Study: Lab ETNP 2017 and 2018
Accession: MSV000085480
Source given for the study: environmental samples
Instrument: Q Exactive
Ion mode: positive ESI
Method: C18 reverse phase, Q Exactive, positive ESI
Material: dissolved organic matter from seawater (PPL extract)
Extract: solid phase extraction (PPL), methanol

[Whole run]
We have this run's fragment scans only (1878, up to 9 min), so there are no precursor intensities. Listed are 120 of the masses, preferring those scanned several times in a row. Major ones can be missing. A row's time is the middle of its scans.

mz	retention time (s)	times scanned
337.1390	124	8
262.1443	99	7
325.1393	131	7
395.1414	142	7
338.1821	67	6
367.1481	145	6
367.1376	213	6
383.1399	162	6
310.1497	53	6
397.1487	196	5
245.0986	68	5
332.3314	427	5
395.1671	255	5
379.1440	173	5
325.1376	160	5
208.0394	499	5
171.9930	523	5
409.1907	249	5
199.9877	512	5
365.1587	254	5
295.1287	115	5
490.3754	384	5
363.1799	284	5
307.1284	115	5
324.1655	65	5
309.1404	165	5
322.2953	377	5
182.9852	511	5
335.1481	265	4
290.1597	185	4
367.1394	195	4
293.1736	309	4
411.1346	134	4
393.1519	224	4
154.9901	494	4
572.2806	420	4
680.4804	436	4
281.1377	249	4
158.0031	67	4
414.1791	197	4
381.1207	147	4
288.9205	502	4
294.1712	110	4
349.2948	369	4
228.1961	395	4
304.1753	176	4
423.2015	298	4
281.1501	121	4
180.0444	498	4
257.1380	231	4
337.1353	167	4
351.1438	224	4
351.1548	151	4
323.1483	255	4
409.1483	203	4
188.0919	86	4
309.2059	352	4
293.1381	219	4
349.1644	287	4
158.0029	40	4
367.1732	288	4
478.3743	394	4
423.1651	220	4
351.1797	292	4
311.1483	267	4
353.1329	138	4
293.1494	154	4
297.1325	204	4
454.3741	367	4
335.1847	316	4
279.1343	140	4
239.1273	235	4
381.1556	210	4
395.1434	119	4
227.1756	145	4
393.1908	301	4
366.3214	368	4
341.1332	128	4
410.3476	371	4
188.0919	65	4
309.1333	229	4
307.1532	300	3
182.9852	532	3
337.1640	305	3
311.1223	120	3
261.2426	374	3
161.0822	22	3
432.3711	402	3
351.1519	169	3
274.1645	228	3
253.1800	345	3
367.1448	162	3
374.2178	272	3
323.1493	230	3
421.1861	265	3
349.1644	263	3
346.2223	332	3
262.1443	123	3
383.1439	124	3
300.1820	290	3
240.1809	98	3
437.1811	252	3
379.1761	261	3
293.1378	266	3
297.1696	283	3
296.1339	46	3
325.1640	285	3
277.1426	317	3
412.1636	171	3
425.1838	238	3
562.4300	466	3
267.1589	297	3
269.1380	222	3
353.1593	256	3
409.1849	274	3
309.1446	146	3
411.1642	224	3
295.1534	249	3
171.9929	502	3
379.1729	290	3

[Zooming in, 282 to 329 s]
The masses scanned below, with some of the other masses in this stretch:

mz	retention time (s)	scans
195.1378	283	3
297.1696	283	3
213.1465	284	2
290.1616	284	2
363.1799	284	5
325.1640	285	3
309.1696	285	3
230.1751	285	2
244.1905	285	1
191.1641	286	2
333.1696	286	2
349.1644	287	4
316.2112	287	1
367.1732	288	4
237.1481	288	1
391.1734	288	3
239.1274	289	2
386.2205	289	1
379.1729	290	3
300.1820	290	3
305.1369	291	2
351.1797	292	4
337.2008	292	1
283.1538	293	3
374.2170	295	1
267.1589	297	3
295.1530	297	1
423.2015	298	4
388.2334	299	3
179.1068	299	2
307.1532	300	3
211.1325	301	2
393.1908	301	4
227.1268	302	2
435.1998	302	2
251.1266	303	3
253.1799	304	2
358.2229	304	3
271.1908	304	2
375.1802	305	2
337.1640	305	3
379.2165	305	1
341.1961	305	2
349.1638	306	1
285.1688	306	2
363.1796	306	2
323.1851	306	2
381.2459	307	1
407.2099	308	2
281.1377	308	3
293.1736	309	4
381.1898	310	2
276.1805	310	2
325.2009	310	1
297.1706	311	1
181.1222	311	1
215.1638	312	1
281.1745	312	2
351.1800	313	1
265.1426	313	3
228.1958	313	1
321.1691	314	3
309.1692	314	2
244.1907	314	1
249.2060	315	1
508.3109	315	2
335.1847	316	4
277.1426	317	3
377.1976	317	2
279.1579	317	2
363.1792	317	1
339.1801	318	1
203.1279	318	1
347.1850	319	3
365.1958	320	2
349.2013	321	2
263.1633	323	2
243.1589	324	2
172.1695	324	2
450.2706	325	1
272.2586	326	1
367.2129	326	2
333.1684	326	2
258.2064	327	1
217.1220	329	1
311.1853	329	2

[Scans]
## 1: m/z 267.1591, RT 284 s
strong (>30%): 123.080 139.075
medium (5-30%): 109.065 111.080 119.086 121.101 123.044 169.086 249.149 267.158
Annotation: Assigned product ions: 169.086 C9H13O3+, 139.075 C8H11O2+, 123.044 C7H7O2+, 109.065 C7H9O+. The ion is C15H23O4+. Confidence 1.00.

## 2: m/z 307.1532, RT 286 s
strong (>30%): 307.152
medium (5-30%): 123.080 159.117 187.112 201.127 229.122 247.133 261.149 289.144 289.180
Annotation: The ion is C17H23O5+. Confidence 1.00.

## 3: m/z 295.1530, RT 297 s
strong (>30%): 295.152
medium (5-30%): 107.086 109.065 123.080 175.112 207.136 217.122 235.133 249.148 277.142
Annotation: Mass differences fit H2O to 277.142, CH2O2 to 249.148, C2H4O2 to 235.133. Low-mass fragments fit 109.065 C7H9O+, 107.086 C8H11+.

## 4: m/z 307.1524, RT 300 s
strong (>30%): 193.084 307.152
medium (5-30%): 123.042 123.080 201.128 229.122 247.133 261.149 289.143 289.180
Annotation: Mass differences fit C2H4O2 to 247.133.

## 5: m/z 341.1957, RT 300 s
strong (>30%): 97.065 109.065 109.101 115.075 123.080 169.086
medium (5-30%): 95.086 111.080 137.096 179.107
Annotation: Fragment formulas: 115.075 C6H11O2+, 109.101 C8H13+, 109.065 C7H9O+, 97.065 C6H9O+. Ion formula probably C18H29O6+. Confidence 0.80.

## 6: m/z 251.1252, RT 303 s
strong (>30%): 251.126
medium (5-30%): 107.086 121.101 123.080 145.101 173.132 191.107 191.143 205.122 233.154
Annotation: Assigned ions: 191.107 C12H15O2+, 145.101 C11H13+. Ion formula probably C12H20NaO4+. Confidence 0.59.

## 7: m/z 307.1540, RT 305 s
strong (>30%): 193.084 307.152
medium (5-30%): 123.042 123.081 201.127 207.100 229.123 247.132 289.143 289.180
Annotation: Mass differences fit H2O to 289.143, C2H4O2 to 247.132. The ion is C17H23O5+. This scan alone may not settle the call. Confidence 0.98.

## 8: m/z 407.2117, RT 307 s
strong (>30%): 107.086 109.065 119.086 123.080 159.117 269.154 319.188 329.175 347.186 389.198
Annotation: Reads as calcium adduct ion (CaC16H37N3O4S+). This scan alone may not settle the call. Confidence 0.67.

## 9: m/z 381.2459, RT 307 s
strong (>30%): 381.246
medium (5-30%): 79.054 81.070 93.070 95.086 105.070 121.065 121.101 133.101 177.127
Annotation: Low-mass fragments fit 105.070 C8H9+, 95.086 C7H11+, 93.070 C7H9+, 81.070 C6H9+, 79.054 C6H7+. Ranked ion formulas (unconfirmed): C22H37O3S+, score 0.51.

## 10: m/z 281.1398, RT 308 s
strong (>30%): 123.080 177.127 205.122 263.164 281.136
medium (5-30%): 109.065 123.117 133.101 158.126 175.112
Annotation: Low-mass fragments fit 133.101 C10H13+, 123.117 C9H15+, 109.065 C7H9O+.

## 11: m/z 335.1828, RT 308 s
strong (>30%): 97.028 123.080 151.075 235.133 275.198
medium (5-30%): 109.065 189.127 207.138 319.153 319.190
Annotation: Low-mass fragments fit 109.065 C7H9O+, 97.028 C5H5O2+. Ranked ion formulas (unconfirmed): C17H28NaO5+, score 0.12.

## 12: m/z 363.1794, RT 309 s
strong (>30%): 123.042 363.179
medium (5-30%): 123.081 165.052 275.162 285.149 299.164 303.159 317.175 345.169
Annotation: Mass differences fit H2O to 345.169, CH2O2 to 317.175, C2H4O2 to 303.159, CH2O2 + H2O to 299.164. Fragment formulas: 345.169 C20H25O5+, 317.175 C19H25O4+, 285.149 C18H21O3+. Ion C20H27O6+, likely [M+H]+ of C20H26O6; structure open. Confidence 0.71.

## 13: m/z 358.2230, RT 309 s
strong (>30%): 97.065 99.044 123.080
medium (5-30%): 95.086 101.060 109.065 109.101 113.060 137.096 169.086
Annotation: Fragment formulas: 99.044 C5H7O2+, 97.065 C6H9O+. Ion C18H32NO6+, likely [M+NH4]+ of C18H28O6; structure open. Confidence 0.77.

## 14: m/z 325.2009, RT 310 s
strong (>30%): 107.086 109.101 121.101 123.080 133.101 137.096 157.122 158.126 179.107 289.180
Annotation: Mass differences fit 2 H2O to 289.180. Peaks explained: 289.180 C18H25O3+, 157.122 C9H17O2+, 109.101 C8H13+. Ion C18H29O5+, likely [M+H]+ of C18H28O5; structure open. Confidence 0.83.
Structure candidates for C18H28O5 [M+H]+, most likely first: Hymeglusin, CC(=CC(=O)O)C=C(C)CC(C)CCCCC1OC(=O)C1CO: 0.19 | CC(C)C1C(=O)OC2OC3(C)CCC4C(C)CCC1(C)C24OO3: 0.12 | CC1=C(CCCO)OC2OC3(C)CCC4C(C)CCC1C24OO3: 0.08 | CCCCC1C(=O)OC2OC3(C)CCC4C(C)CCC1C24OO3: 0.06 | CCCC1C(=O)OC2OC3(C)CCCC4C(C)CCC1C24OO3: 0.04 | not listed: 0.51

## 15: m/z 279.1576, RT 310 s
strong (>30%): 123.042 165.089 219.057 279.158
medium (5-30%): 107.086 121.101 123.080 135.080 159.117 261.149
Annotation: Ion formula probably C14H24NaO4+. Another ion of the same compound would help confirm this. Confidence 0.82.

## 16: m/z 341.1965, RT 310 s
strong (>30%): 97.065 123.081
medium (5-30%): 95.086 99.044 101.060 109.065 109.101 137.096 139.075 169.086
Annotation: Elutes with scan 13, and the two masses fit one molecule, C18H28O6, as [M+NH4]+ there and [M+H]+ here. The ion is then C18H29O6+.

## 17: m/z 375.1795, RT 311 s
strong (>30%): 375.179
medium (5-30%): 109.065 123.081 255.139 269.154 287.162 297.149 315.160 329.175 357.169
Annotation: Mass differences fit H2O to 357.169, CH2O2 to 329.175. Fragments: 357.169 C21H25O5+, 329.175 C20H25O4+, 297.149 C19H21O3+, 109.065 C7H9O+. The ion is C21H27O6+. Confidence 1.00.

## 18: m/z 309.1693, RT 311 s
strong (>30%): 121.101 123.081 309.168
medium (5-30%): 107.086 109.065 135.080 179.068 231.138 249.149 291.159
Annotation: Ion formula probably C17H25O5+. Confidence 0.82.

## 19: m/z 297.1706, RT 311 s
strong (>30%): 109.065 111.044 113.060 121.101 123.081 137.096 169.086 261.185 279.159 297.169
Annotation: Peaks explained: 279.159 C16H23O4+, 169.086 C9H13O3+, 113.060 C6H9O2+, 109.065 C7H9O+. The ion is C16H25O5+. Confidence 0.97.

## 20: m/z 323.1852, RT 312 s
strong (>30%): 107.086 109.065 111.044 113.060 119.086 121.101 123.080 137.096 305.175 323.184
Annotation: Appears at about the same time as scan 13, and together they fit one molecule, C18H28O6, as [M+NH4]+ there and [M+H-H2O]+ here. The ion is then C18H27O5+.

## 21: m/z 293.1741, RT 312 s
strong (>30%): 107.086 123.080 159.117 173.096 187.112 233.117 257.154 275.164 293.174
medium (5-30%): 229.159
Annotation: Peaks explained: 275.164 C17H23O3+, 257.154 C17H21O2+. Level 3: related to the [M+H]+ ion of Damsin, C=C1C(=O)OC2C1CCC(C)C1CCC(=O)C12C, with +C2H4O (+44.0262 Da). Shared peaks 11, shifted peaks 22. Ion C17H25O4+, neutral C17H24O4. The link is tentative.

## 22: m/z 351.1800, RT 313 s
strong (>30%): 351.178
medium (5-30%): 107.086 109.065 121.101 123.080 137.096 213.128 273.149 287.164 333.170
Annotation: Fragments: 333.170 C19H25O5+, 273.149 C17H21O3+, 109.065 C7H9O+. Ion C19H27O6+, likely [M+H]+ of C19H26O6; structure open. Confidence 0.86.

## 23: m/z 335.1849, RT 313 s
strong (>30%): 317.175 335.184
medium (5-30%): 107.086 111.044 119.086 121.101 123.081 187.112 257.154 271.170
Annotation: Fragment formulas: 317.175 C19H25O4+, 271.170 C18H23O2+, 257.154 C17H21O2+, 187.112 C13H15O+, 119.086 C9H11+, 111.044 C6H7O2+. The ion is C19H27O5+. Confidence 0.99.

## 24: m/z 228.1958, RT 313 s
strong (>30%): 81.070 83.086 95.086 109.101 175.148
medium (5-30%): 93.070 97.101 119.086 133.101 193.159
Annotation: Fragment formulas: 175.148 C13H19+, 109.101 C8H13+, 95.086 C7H11+. The ion is C13H26NO2+. Confidence 1.00. Likely class: Fatty Acyls.

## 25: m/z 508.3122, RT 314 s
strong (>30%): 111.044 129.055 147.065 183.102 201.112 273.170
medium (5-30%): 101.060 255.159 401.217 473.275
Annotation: Peaks explained: 273.170 C14H25O5+, 201.112 C10H17O4+, 183.102 C10H15O3+, 147.065 C6H11O4+, 129.055 C6H9O3+, 111.044 C6H7O2+. Ion C24H46NO10+, likely [M+NH4]+ of C24H42O10; structure open. Confidence 0.97.
Structure candidates for C24H42O10 [M+NH4]+, most likely first: O=C(CCCCC(=O)OCCCCOC(=O)CCCCC(=O)OCCCCO)OCCCCO: 0.26 | not listed: 0.74

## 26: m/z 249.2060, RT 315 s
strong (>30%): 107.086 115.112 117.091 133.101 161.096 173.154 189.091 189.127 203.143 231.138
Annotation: Ion formula probably C13H29O4+. This scan alone may not settle the call.

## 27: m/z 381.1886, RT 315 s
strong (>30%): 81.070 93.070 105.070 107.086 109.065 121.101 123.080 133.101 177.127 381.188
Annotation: Ion C20H29O7+, likely [M+H]+ of C20H28O7; structure open. Confidence 0.84.

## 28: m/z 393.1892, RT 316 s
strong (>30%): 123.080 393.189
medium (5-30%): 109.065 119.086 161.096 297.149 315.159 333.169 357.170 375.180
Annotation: Mass differences fit H2O to 375.180, C2H4O2 to 333.169. Fragments: 375.180 C21H27O6+, 315.159 C19H23O4+, 297.149 C19H21O3+, 109.065 C7H9O+. Ion C21H29O7+, likely [M+H]+ of C21H28O7; structure open. Confidence 0.89.

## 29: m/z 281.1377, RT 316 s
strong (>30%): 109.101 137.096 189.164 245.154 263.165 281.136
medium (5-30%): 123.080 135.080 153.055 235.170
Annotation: Mass differences fit C6H10O4 to 135.080. Low-mass fragments fit 153.055 C8H9O3+, 137.096 C9H13O+, 135.080 C9H11O+, 109.101 C8H13+.

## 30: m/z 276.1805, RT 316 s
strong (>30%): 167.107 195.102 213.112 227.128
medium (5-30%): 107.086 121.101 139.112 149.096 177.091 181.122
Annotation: Fragments: 213.112 C11H17O4+, 167.107 C10H15O2+. The ion is C13H26NO5+. Confidence 1.00.

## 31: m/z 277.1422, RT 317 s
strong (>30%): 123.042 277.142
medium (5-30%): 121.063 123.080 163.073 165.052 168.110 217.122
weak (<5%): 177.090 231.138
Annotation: Peaks explained: 165.052 C7H10NaO3+, 163.073 C8H12NaO2+, 123.042 C5H8NaO2+. Ion C14H22NaO4+, likely [M+Na]+ of C14H22O4; structure open. Confidence 0.81.

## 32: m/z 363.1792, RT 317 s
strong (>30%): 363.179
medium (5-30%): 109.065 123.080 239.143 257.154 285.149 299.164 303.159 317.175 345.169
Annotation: Mass differences fit H2O to 345.169, CH2O2 to 317.175, C2H4O2 to 303.159, CH2O2 + H2O to 299.164. Fragment formulas: 345.169 C20H25O5+, 285.149 C18H21O3+. Ion C20H27O6+, likely [M+H]+ of C20H26O6; structure open. Confidence 0.83.

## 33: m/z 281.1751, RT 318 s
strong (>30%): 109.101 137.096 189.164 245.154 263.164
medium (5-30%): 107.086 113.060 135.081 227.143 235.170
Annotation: Peaks explained: 263.164 C16H23O3+, 245.154 C16H21O2+, 137.096 C9H13O+. The ion is C16H25O4+. Confidence 1.00.

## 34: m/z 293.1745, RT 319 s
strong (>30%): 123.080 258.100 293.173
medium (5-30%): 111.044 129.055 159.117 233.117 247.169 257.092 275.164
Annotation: Mass differences fit H2O to 275.164, CH2O2 to 247.169. Assigned product ions: 275.164 C17H23O3+, 233.117 C14H17O3+, 129.055 C6H9O3+, 111.044 C6H7O2+. The ion is C17H25O4+. Confidence 0.98.
Structure candidates for C17H24O4 [M+H]+, most likely first: Trichodermin, CC(=O)OC1CC2OC3C=C(C)CCC3(C)C1(C)C21CO1: 0.19 | not listed: 0.81

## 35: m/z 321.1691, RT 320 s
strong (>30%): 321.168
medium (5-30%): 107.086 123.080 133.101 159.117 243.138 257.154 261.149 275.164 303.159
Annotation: The ion is C18H25O5+. Confidence 1.00.

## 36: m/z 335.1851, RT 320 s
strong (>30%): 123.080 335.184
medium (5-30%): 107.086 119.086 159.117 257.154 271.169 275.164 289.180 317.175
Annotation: Assigned ions: 317.175 C19H25O4+, 275.164 C17H23O3+. The ion is C19H27O5+. Confidence 1.00.

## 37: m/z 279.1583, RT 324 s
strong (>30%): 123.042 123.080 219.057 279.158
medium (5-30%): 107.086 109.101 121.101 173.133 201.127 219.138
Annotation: Mass differences fit C2H4O2 to 219.138. The ion is C16H23O4+. This scan alone may not settle the call. Confidence 0.90.

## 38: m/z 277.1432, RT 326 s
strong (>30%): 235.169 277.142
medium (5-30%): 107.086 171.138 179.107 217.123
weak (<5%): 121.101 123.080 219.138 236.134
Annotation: Low-mass fragments fit 171.138 C10H19O2+, 107.086 C8H11+.

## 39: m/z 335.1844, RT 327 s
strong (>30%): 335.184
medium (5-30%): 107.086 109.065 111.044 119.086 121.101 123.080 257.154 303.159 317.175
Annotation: Fragments: 317.175 C19H25O4+, 111.044 C6H7O2+. The ion is C19H27O5+. Confidence 1.00.

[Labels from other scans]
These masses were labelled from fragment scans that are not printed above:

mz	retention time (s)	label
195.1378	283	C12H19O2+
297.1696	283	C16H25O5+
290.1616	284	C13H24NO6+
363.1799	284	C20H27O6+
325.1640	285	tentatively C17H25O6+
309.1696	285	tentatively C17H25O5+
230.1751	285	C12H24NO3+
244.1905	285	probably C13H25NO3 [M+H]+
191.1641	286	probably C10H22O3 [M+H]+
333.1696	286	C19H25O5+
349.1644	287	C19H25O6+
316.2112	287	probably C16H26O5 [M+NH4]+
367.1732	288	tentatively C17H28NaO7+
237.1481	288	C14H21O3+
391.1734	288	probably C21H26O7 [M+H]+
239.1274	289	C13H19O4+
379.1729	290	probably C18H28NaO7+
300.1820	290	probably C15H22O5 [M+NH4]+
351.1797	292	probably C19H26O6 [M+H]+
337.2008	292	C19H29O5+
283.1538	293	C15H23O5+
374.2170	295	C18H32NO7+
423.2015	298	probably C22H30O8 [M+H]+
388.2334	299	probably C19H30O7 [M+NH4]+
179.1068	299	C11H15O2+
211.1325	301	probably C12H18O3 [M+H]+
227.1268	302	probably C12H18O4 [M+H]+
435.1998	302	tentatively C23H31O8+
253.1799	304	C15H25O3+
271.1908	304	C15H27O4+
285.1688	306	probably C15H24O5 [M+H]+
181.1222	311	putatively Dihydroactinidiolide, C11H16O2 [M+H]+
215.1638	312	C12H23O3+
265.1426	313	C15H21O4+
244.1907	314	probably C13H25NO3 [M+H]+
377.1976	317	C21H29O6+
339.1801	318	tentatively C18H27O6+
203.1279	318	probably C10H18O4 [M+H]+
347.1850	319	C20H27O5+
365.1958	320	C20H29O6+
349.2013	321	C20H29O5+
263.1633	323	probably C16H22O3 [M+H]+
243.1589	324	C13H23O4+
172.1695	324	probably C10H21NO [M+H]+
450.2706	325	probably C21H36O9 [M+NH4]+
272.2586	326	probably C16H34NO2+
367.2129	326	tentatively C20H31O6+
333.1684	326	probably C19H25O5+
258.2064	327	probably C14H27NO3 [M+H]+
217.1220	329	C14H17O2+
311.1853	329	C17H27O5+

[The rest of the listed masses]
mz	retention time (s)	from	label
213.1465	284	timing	probably [M+Na]+ of the molecule that gives 191.1641 (C10H22O3)
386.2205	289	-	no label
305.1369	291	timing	probably [M+Na]+ of the molecule that gives 300.1820 (C15H22O5)
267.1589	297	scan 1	C15H23O4+
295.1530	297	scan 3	no label
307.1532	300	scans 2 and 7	C17H23O5+
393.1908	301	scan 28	probably C21H28O7 [M+H]+
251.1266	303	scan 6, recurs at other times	tentatively C12H20NaO4+ (perhaps background, or a peak's tail)
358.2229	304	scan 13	probably C18H28O6 [M+NH4]+
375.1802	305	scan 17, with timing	probably [M+H-H2O]+ of the molecule that gives 393.1908 (C21H28O7)
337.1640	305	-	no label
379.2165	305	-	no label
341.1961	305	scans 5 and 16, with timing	probably [M+H]+ of the molecule that gives 358.2229 (C18H28O6)
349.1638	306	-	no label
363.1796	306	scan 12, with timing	probably C20H26O6 [M+H]+, though it may just be [M+Na]+ of the molecule that gives 358.2229 (C18H28O6)
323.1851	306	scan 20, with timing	probably [M+H-H2O]+ of the molecule that gives 358.2229 (C18H28O6)
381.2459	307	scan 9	no label
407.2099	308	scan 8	probably a calcium adduct ion
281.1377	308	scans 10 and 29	no label
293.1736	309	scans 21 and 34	probably C17H24O4 [M+H]+
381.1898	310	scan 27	probably C20H28O7 [M+H]+
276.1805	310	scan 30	C13H26NO5+
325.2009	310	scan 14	probably C18H28O5 [M+H]+
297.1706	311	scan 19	C16H25O5+
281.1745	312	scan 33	C16H25O4+
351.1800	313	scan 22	probably C19H26O6 [M+H]+
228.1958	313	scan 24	C13H26NO2+
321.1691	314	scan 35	C18H25O5+
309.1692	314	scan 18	tentatively C17H25O5+
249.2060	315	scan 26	tentatively C13H29O4+
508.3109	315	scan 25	probably C24H42O10 [M+NH4]+
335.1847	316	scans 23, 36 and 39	C19H27O5+
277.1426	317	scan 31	probably C14H22O4 [M+Na]+
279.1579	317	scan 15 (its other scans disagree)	tentatively C14H24NaO4+
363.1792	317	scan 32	probably C20H26O6 [M+H]+

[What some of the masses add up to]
- At 286 s, 2 masses probably come from one molecule, C10H22O3: 191.1641 [M+H]+ and 213.1465 [M+Na]+.
- At 290 s, 2 masses probably come from one molecule, C15H22O5: 300.1820 [M+NH4]+ and 305.1369 [M+Na]+.
- At 301 s, 2 masses probably come from one molecule, C21H28O7: 393.1908 [M+H]+ and 375.1802 [M+H-H2O]+.
- At 304 s, 3 masses probably come from one molecule, C18H28O6: 358.2229 [M+NH4]+, 341.1961 [M+H]+ and 323.1851 [M+H-H2O]+.